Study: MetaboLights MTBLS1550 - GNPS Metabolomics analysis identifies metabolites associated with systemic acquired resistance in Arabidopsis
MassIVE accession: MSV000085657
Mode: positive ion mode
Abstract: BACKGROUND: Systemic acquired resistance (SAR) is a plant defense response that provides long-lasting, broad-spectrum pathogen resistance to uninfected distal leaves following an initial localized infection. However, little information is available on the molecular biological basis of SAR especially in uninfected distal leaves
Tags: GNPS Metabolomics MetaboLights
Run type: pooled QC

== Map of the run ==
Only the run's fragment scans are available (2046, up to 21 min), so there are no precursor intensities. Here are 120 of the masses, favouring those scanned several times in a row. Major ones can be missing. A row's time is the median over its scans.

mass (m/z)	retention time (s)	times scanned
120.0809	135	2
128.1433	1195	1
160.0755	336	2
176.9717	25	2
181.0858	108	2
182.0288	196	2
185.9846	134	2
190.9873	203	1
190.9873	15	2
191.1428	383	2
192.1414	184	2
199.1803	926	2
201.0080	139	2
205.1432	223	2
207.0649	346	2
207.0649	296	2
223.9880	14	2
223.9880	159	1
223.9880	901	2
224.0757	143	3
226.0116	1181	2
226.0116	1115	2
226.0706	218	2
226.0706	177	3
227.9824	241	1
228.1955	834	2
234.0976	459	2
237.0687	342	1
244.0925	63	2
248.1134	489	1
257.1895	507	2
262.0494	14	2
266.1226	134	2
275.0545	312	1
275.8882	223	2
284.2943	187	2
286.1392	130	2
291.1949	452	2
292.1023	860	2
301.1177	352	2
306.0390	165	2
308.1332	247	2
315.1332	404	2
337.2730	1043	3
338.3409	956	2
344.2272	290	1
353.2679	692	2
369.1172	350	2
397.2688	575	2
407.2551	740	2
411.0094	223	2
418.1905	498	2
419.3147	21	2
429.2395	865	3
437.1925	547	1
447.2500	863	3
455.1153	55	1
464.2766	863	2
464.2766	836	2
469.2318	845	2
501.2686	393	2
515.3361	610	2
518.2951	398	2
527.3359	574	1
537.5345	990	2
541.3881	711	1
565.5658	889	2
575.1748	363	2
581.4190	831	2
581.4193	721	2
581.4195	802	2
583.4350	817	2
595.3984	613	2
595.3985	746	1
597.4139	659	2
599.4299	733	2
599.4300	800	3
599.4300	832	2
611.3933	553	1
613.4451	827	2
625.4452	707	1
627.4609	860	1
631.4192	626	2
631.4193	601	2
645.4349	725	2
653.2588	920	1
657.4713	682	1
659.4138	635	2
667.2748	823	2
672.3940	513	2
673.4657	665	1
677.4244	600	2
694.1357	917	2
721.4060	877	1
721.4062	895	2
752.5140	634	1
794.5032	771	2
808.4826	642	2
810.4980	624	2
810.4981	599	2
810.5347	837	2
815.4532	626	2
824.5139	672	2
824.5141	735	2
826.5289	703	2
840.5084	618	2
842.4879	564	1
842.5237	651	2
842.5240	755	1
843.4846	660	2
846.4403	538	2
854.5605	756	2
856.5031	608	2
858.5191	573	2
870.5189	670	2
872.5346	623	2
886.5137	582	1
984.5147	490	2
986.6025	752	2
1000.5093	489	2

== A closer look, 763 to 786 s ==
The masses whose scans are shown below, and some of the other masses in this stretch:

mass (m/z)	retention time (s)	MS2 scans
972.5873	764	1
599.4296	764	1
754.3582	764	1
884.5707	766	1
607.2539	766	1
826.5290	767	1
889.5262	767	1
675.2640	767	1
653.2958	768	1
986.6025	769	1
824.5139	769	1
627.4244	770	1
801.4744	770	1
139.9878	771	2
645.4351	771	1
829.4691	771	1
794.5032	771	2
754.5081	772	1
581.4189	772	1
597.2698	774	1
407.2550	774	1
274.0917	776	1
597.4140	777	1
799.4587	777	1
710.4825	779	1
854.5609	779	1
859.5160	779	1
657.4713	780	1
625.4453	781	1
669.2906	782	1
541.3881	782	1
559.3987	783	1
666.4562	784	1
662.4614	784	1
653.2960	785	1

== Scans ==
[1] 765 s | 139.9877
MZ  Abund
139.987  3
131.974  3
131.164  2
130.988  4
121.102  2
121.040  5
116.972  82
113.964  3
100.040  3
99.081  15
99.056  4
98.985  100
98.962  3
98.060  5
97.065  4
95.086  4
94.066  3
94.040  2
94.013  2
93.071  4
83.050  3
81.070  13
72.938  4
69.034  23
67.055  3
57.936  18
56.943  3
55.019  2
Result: No confident formula. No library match.

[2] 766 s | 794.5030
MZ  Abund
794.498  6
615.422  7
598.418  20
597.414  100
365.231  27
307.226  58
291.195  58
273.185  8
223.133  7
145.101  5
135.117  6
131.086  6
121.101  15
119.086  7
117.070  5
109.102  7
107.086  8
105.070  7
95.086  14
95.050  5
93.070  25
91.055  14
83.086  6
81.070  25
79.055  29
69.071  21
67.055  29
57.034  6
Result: C43H72NO12+; most likely C43H68O12 as [M+NH4]+. No structure assigned.
Peak assignments:
  794.498: C43H72NO12+ precursor
  597.414: C37H57O6+
  307.226: C19H31O3+
  291.195: C18H27O3+
  273.185: C18H25O2+
  223.133: C13H19O3+
  145.101: C11H13+
  135.117: C10H15+
  131.086: C10H11+
  121.101: C9H13+
  119.086: C9H11+
  117.070: C9H9+
  109.102: C8H13+
  107.086: C8H11+
  105.070: C8H9+
  95.086: C7H11+
  95.050: C6H7O+
  93.070: C7H9+
  91.055: C7H7+
  83.086: C6H11+
  81.070: C6H9+
  79.055: C6H7+
  69.071: C5H9+
  67.055: C5H7+
  57.034: C3H5O+

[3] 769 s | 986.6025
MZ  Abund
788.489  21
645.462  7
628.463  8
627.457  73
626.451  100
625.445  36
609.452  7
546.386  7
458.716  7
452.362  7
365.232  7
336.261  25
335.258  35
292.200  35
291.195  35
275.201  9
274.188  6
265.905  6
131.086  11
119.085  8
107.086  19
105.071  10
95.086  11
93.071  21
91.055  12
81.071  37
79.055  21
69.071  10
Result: Low-mass fragments fit 131.086 C10H11+, 107.086 C8H11+, 105.071 C8H9+, 95.086 C7H11+, 93.071 C7H9+, 91.055 C7H7+, 79.055 C6H7+. No confident formula. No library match.

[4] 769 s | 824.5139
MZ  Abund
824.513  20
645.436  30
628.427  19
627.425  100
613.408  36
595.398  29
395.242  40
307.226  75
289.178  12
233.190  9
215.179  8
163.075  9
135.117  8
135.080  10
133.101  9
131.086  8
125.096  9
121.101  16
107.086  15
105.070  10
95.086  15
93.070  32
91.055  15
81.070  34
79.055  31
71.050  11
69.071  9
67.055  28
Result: Tentative composition C44H74NO13+. Another ion of the same compound would help confirm this.
Peak assignments:
  824.513: C44H74NO13+ precursor
  645.436: C38H61O8+
  627.425: C38H59O7+
  395.242: C22H35O6+
  233.190: C16H25O+
  215.179: C16H23+
  163.075: C10H11O2+
  135.117: C10H15+
  135.080: C9H11O+
  133.101: C10H13+
  131.086: C10H11+
  125.096: C8H13O+
  121.101: C9H13+
  107.086: C8H11+
  105.070: C8H9+
  95.086: C7H11+
  93.070: C7H9+
  91.055: C7H7+
  81.070: C6H9+
  79.055: C6H7+
  71.050: C4H7O+
  69.071: C5H9+
  67.055: C5H7+

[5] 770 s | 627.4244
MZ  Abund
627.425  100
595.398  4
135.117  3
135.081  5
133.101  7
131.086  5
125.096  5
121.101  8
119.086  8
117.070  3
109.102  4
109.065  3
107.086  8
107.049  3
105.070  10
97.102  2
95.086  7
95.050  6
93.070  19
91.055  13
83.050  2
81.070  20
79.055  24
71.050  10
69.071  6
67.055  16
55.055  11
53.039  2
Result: Ranked ion formulas (unconfirmed): C38H59O7+ 0.74. The first would be C38H58O7 as [M+H]+. Under C38H59O7+: assigned ions: 135.117 C10H15+, 135.081 C9H11O+, 133.101 C10H13+, 131.086 C10H11+, 125.096 C8H13O+, 121.101 C9H13+, 119.086 C9H11+, 117.070 C9H9+, 109.102 C8H13+, 109.065 C7H9O+, 107.086 C8H11+, 107.049 C7H7O+, 105.070 C8H9+, 97.102 C7H13+, 95.086 C7H11+, 95.050 C6H7O+, 93.070 C7H9+, 91.055 C7H7+, 83.050 C5H7O+, 81.070 C6H9+, 79.055 C6H7+, 71.050 C4H7O+, 69.071 C5H9+, 67.055 C5H7+, 55.055 C4H7+, 53.039 C4H5+. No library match.

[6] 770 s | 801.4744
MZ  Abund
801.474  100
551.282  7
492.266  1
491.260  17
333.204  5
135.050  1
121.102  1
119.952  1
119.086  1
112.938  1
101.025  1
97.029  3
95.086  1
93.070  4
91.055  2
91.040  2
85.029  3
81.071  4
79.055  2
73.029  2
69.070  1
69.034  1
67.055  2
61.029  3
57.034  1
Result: Low-mass fragments fit 121.102 C9H13+, 119.086 C9H11+, 97.029 C5H5O2+, 95.086 C7H11+, 93.070 C7H9+, 91.055 C7H7+, 91.040 C3H7O3+, 85.029 C4H5O2+, 81.071 C6H9+, 79.055 C6H7+, 73.029 C3H5O2+. No confident formula. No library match.

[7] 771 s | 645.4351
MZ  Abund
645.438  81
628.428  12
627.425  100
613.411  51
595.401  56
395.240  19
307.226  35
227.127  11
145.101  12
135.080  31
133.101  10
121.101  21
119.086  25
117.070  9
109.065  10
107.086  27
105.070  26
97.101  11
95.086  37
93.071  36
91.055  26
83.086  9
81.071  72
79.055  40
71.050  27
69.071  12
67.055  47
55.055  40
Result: Tentative composition C38H61O8+.
Peak assignments:
  645.438: C38H61O8+ precursor
  627.425: C38H59O7+ (loss of H2O)
  613.411: C37H57O7+ (loss of CH4O)
  595.401: C37H55O6+
  307.226: C19H31O3+
  227.127: C12H19O4+
  145.101: C11H13+
  135.080: C9H11O+
  133.101: C10H13+
  121.101: C9H13+
  119.086: C9H11+
  117.070: C9H9+
  109.065: C7H9O+
  107.086: C8H11+
  105.070: C8H9+
  97.101: C7H13+
  95.086: C7H11+
  93.071: C7H9+
  91.055: C7H7+
  83.086: C6H11+
  81.071: C6H9+
  79.055: C6H7+
  71.050: C4H7O+
  69.071: C5H9+
  67.055: C5H7+
  55.055: C4H7+

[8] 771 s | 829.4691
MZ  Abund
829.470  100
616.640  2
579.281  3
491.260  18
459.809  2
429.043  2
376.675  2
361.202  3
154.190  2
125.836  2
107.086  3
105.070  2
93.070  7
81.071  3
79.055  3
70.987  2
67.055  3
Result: Tentative composition C44H70NaO13+.
Peak assignments:
  829.470: C44H70NaO13+ precursor
  579.281: C30H43O11+
  361.202: C21H29O5+
  107.086: C8H11+
  105.070: C8H9+
  93.070: C7H9+
  81.071: C6H9+
  79.055: C6H7+
  67.055: C5H7+

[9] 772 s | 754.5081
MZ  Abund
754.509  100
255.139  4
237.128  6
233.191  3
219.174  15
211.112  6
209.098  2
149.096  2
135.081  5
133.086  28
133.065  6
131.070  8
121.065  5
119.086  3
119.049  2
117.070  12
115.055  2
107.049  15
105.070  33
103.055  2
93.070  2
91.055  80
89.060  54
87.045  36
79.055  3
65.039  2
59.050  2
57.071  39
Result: C41H72NO11+; most likely C41H68O11 as [M+NH4]+. No structure assigned.
Peak assignments:
  754.509: C41H72NO11+ precursor
  255.139: C17H19O2+
  237.128: C17H17O+
  219.174: C15H23O+
  211.112: C15H15O+
  135.081: C9H11O+
  133.065: C9H9O+
  131.070: C6H11O3+
  121.065: C8H9O+
  117.070: C9H9+
  107.049: C7H7O+
  105.070: C8H9+
  91.055: C7H7+
  87.045: C4H7O2+
  57.071: C4H9+

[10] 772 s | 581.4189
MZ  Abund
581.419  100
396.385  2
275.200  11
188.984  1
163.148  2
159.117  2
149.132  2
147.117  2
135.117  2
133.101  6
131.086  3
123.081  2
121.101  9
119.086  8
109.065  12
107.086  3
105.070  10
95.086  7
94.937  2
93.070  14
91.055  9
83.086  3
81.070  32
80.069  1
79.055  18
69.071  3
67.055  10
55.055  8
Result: Ranked ion formulas (unconfirmed): C37H57O5+ 0.83. Under C37H57O5+: fragment formulas: 163.148 C12H19+, 159.117 C12H15+, 149.132 C11H17+, 147.117 C11H15+, 135.117 C10H15+, 133.101 C10H13+, 131.086 C10H11+, 123.081 C8H11O+, 121.101 C9H13+, 119.086 C9H11+, 109.065 C7H9O+, 107.086 C8H11+, 105.070 C8H9+, 95.086 C7H11+, 93.070 C7H9+, 91.055 C7H7+, 83.086 C6H11+, 81.070 C6H9+, 79.055 C6H7+, 69.071 C5H9+, 67.055 C5H7+, 55.055 C4H7+. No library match.

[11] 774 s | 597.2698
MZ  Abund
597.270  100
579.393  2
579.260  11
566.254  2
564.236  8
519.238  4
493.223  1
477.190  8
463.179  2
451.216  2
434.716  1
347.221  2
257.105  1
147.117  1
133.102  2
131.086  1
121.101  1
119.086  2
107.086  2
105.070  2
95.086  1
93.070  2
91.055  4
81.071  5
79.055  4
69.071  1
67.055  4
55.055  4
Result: Losses from the precursor: H2O to 579.260. Low-mass fragments fit 147.117 C11H15+, 133.102 C10H13+, 131.086 C10H11+, 121.101 C9H13+, 119.086 C9H11+, 105.070 C8H9+, 95.086 C7H11+, 93.070 C7H9+, 91.055 C7H7+, 81.071 C6H9+, 79.055 C6H7+. Possible markers: 91.055 (benzyl or tropylium). Ranked ion formulas (unconfirmed): C34H37N4O6+ 0.33. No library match.

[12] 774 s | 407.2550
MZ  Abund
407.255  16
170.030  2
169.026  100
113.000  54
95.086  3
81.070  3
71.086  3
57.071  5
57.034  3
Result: C20H40O6P+; most likely C20H39O6P as [M+H]+. No structure assigned. Class: Glycerophospholipids.
Chance of each structure:
  16% CCCCCCCCCCCCCCCC(=O)OCC1COP(=O)(OC)O1 as [M+H]+ (in silico)
  9% CCCCCCCCCCCCCCCC(=O)OCC(O)COP(=O)(O)OC as [M+H-H2O]+
  75% none of these
Peak assignments:
  407.255: C20H40O6P+ precursor
  169.026: C4H10O5P+
  113.000: CH6O4P+
  57.071: C4H9+

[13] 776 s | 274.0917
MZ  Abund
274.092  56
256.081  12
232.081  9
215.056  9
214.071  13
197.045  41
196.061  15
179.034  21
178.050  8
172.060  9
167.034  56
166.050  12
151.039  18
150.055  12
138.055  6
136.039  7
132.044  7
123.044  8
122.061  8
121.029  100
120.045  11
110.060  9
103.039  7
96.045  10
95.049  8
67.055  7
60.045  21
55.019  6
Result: Ion formula C11H16NO7+; adduct and structure open. Class: Organooxygen compounds.
Peak assignments:
  274.092: C11H16NO7+ precursor
  256.081: C11H14NO6+ (loss of H2O)
  232.081: C9H14NO6+ (loss of C2H2O)
  215.056: C9H11O6+ (loss of C2H5NO)
  214.071: C9H12NO5+ (loss of C2H4O2)
  197.045: C9H9O5+ (loss of C2H7NO2)
  196.061: C9H10NO4+ (loss of C2H6O3)
  179.034: C9H7O4+
  178.050: C9H8NO3+
  172.060: C7H10NO4+
  167.034: C8H7O4+
  166.050: C8H8NO3+
  151.039: C8H7O3+
  150.055: C8H8NO2+
  138.055: C7H8NO2+
  136.039: C7H6NO2+
  132.044: C8H6NO+
  123.044: C7H7O2+
  122.061: C7H8NO+
  121.029: C7H5O2+
  120.045: C7H6NO+
  110.060: C6H8NO+
  103.039: C4H7O3+
  96.045: C5H6NO+
  95.049: C6H7O+
  67.055: C5H7+
  60.045: C2H6NO+
  55.019: C3H3O+

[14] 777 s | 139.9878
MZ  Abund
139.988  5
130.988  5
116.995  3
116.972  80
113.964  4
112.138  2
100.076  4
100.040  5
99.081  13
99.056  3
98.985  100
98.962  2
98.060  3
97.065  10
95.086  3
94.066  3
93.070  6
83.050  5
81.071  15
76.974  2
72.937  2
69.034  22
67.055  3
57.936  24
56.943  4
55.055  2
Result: No confident formula. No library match.

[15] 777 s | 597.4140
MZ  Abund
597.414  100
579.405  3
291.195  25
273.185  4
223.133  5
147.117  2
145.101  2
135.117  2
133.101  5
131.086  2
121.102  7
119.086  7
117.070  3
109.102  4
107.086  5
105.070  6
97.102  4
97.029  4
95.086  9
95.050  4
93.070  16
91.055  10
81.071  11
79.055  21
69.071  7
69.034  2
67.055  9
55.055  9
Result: Tentative composition C37H57O6+.
Peak assignments:
  597.414: C37H57O6+ precursor
  579.405: C37H55O5+ (loss of H2O)
  291.195: C18H27O3+
  273.185: C18H25O2+
  223.133: C13H19O3+
  147.117: C11H15+
  145.101: C11H13+
  135.117: C10H15+
  133.101: C10H13+
  131.086: C10H11+
  121.102: C9H13+
  119.086: C9H11+
  117.070: C9H9+
  109.102: C8H13+
  107.086: C8H11+
  105.070: C8H9+
  97.102: C7H13+
  97.029: C5H5O2+
  95.086: C7H11+
  95.050: C6H7O+
  93.070: C7H9+
  91.055: C7H7+
  81.071: C6H9+
  79.055: C6H7+
  69.071: C5H9+
  69.034: C4H5O+
  67.055: C5H7+
  55.055: C4H7+

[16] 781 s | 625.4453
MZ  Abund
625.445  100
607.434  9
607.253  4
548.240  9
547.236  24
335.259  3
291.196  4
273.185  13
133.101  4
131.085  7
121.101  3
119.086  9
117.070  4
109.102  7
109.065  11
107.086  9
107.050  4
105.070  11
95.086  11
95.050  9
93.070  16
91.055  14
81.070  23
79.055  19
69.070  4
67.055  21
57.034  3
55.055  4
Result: Tentative composition C39H61O6+.
Peak assignments:
  625.445: C39H61O6+ precursor
  335.259: C21H35O3+
  291.196: C18H27O3+
  273.185: C18H25O2+
  133.101: C10H13+
  131.085: C10H11+
  121.101: C9H13+
  119.086: C9H11+
  117.070: C9H9+
  109.102: C8H13+
  109.065: C7H9O+
  107.086: C8H11+
  107.050: C7H7O+
  105.070: C8H9+
  95.086: C7H11+
  95.050: C6H7O+
  93.070: C7H9+
  91.055: C7H7+
  81.070: C6H9+
  79.055: C6H7+
  69.070: C5H9+
  67.055: C5H7+
  57.034: C3H5O+
  55.055: C4H7+

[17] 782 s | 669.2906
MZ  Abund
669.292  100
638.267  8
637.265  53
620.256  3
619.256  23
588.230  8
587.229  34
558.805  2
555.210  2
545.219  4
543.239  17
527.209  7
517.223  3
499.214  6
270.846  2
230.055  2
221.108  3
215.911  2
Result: Tentative composition C37H41N4O8+.
Peak assignments:
  669.292: C37H41N4O8+ precursor
  637.265: C36H37N4O7+ (loss of CH4O)
  619.256: C36H35N4O6+
  587.229: C35H31N4O5+
  545.219: C32H33O8+
  527.209: C32H31O7+
  499.214: C31H31O6+
  221.108: C15H13N2+

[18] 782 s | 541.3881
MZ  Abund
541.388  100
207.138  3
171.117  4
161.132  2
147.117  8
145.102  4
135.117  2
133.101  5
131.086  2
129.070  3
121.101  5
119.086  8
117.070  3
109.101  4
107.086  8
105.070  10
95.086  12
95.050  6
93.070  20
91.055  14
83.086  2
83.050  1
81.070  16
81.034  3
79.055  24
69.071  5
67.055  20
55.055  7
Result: Tentative composition C34H53O5+.
Peak assignments:
  541.388: C34H53O5+ precursor
  207.138: C13H19O2+
  171.117: C13H15+
  161.132: C12H17+
  147.117: C11H15+
  145.102: C11H13+
  135.117: C10H15+
  133.101: C10H13+
  131.086: C10H11+
  129.070: C10H9+
  121.101: C9H13+
  119.086: C9H11+
  117.070: C9H9+
  109.101: C8H13+
  107.086: C8H11+
  105.070: C8H9+
  95.086: C7H11+
  95.050: C6H7O+
  93.070: C7H9+
  91.055: C7H7+
  83.086: C6H11+
  83.050: C5H7O+
  81.070: C6H9+
  81.034: C5H5O+
  79.055: C6H7+
  69.071: C5H9+
  67.055: C5H7+
  55.055: C4H7+

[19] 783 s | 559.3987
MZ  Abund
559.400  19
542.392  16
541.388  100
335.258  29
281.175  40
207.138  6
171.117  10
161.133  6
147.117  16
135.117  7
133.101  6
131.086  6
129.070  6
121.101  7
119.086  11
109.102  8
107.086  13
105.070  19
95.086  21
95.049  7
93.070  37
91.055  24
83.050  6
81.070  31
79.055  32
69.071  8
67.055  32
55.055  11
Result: Tentative composition C34H55O6+.
Peak assignments:
  559.400: C34H55O6+ precursor
  541.388: C34H53O5+ (loss of H2O)
  335.258: C21H35O3+
  281.175: C16H25O4+
  207.138: C13H19O2+
  171.117: C13H15+
  161.133: C12H17+
  147.117: C11H15+
  135.117: C10H15+
  133.101: C10H13+
  131.086: C10H11+
  129.070: C10H9+
  121.101: C9H13+
  119.086: C9H11+
  109.102: C8H13+
  107.086: C8H11+
  105.070: C8H9+
  95.086: C7H11+
  95.049: C6H7O+
  93.070: C7H9+
  91.055: C7H7+
  83.050: C5H7O+
  81.070: C6H9+
  79.055: C6H7+
  69.071: C5H9+
  67.055: C5H7+
  55.055: C4H7+

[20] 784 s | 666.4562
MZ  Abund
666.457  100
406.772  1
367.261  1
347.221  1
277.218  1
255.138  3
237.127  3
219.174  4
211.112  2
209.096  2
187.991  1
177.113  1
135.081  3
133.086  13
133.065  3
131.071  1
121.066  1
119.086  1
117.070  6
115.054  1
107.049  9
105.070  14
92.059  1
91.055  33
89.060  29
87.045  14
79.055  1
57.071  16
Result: Tentative composition C37H64NO9+.
Peak assignments:
  666.457: C37H64NO9+ precursor
  255.138: C17H19O2+
  237.127: C17H17O+
  219.174: C15H23O+
  211.112: C15H15O+
  209.096: C15H13O+
  135.081: C9H11O+
  133.065: C9H9O+
  117.070: C9H9+
  107.049: C7H7O+
  105.070: C8H9+
  91.055: C7H7+
  87.045: C4H7O2+
  57.071: C4H9+

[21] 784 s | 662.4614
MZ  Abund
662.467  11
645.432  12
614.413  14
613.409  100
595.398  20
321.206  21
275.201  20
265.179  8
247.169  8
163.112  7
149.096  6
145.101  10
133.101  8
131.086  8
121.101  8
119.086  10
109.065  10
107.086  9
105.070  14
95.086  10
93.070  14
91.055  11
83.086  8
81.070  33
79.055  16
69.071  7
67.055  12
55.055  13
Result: Low-mass fragments fit 163.112 C11H15O+, 149.096 C10H13O+, 145.101 C11H13+, 133.101 C10H13+, 131.086 C10H11+, 121.101 C9H13+, 119.086 C9H11+, 109.065 C7H9O+, 107.086 C8H11+, 105.070 C8H9+, 95.086 C7H11+, 93.070 C7H9+, 91.055 C7H7+, 83.086 C6H11+, 81.070 C6H9+, 79.055 C6H7+, 69.071 C5H9+. No confident formula. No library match.

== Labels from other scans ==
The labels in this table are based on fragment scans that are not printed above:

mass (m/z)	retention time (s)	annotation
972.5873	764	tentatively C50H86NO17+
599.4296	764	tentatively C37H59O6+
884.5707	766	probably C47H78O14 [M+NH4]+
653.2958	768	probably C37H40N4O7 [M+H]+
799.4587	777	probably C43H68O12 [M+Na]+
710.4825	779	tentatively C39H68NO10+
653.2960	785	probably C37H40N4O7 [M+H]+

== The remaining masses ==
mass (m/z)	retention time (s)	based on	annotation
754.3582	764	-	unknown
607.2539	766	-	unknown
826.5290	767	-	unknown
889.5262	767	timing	probably [M+Na]+ of the molecule that gives 884.5707 (C47H78O14)
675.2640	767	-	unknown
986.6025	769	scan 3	unknown
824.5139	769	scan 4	tentatively C44H74NO13+
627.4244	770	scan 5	unknown
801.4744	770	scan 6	unknown
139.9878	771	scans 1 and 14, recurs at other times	unknown (perhaps background, or a peak's tail)
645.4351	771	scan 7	tentatively C38H61O8+
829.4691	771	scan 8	tentatively C44H70NaO13+
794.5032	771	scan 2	probably C43H68O12 [M+NH4]+
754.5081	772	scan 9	probably C41H68O11 [M+NH4]+
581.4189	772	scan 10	unknown
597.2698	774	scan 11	unknown
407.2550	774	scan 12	probably C20H39O6P [M+H]+
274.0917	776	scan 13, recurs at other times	C11H16NO7+ (perhaps background, or a peak's tail)
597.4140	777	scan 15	tentatively C37H57O6+
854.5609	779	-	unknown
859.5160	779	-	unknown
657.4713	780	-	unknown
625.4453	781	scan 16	tentatively C39H61O6+
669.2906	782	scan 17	tentatively C37H41N4O8+
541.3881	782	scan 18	tentatively C34H53O5+
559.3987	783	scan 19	tentatively C34H55O6+
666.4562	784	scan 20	tentatively C37H64NO9+
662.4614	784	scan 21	unknown

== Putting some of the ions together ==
- At 766 s, 2 masses probably come from one molecule, C47H78O14: 884.5707 [M+NH4]+ and 889.5262 [M+Na]+.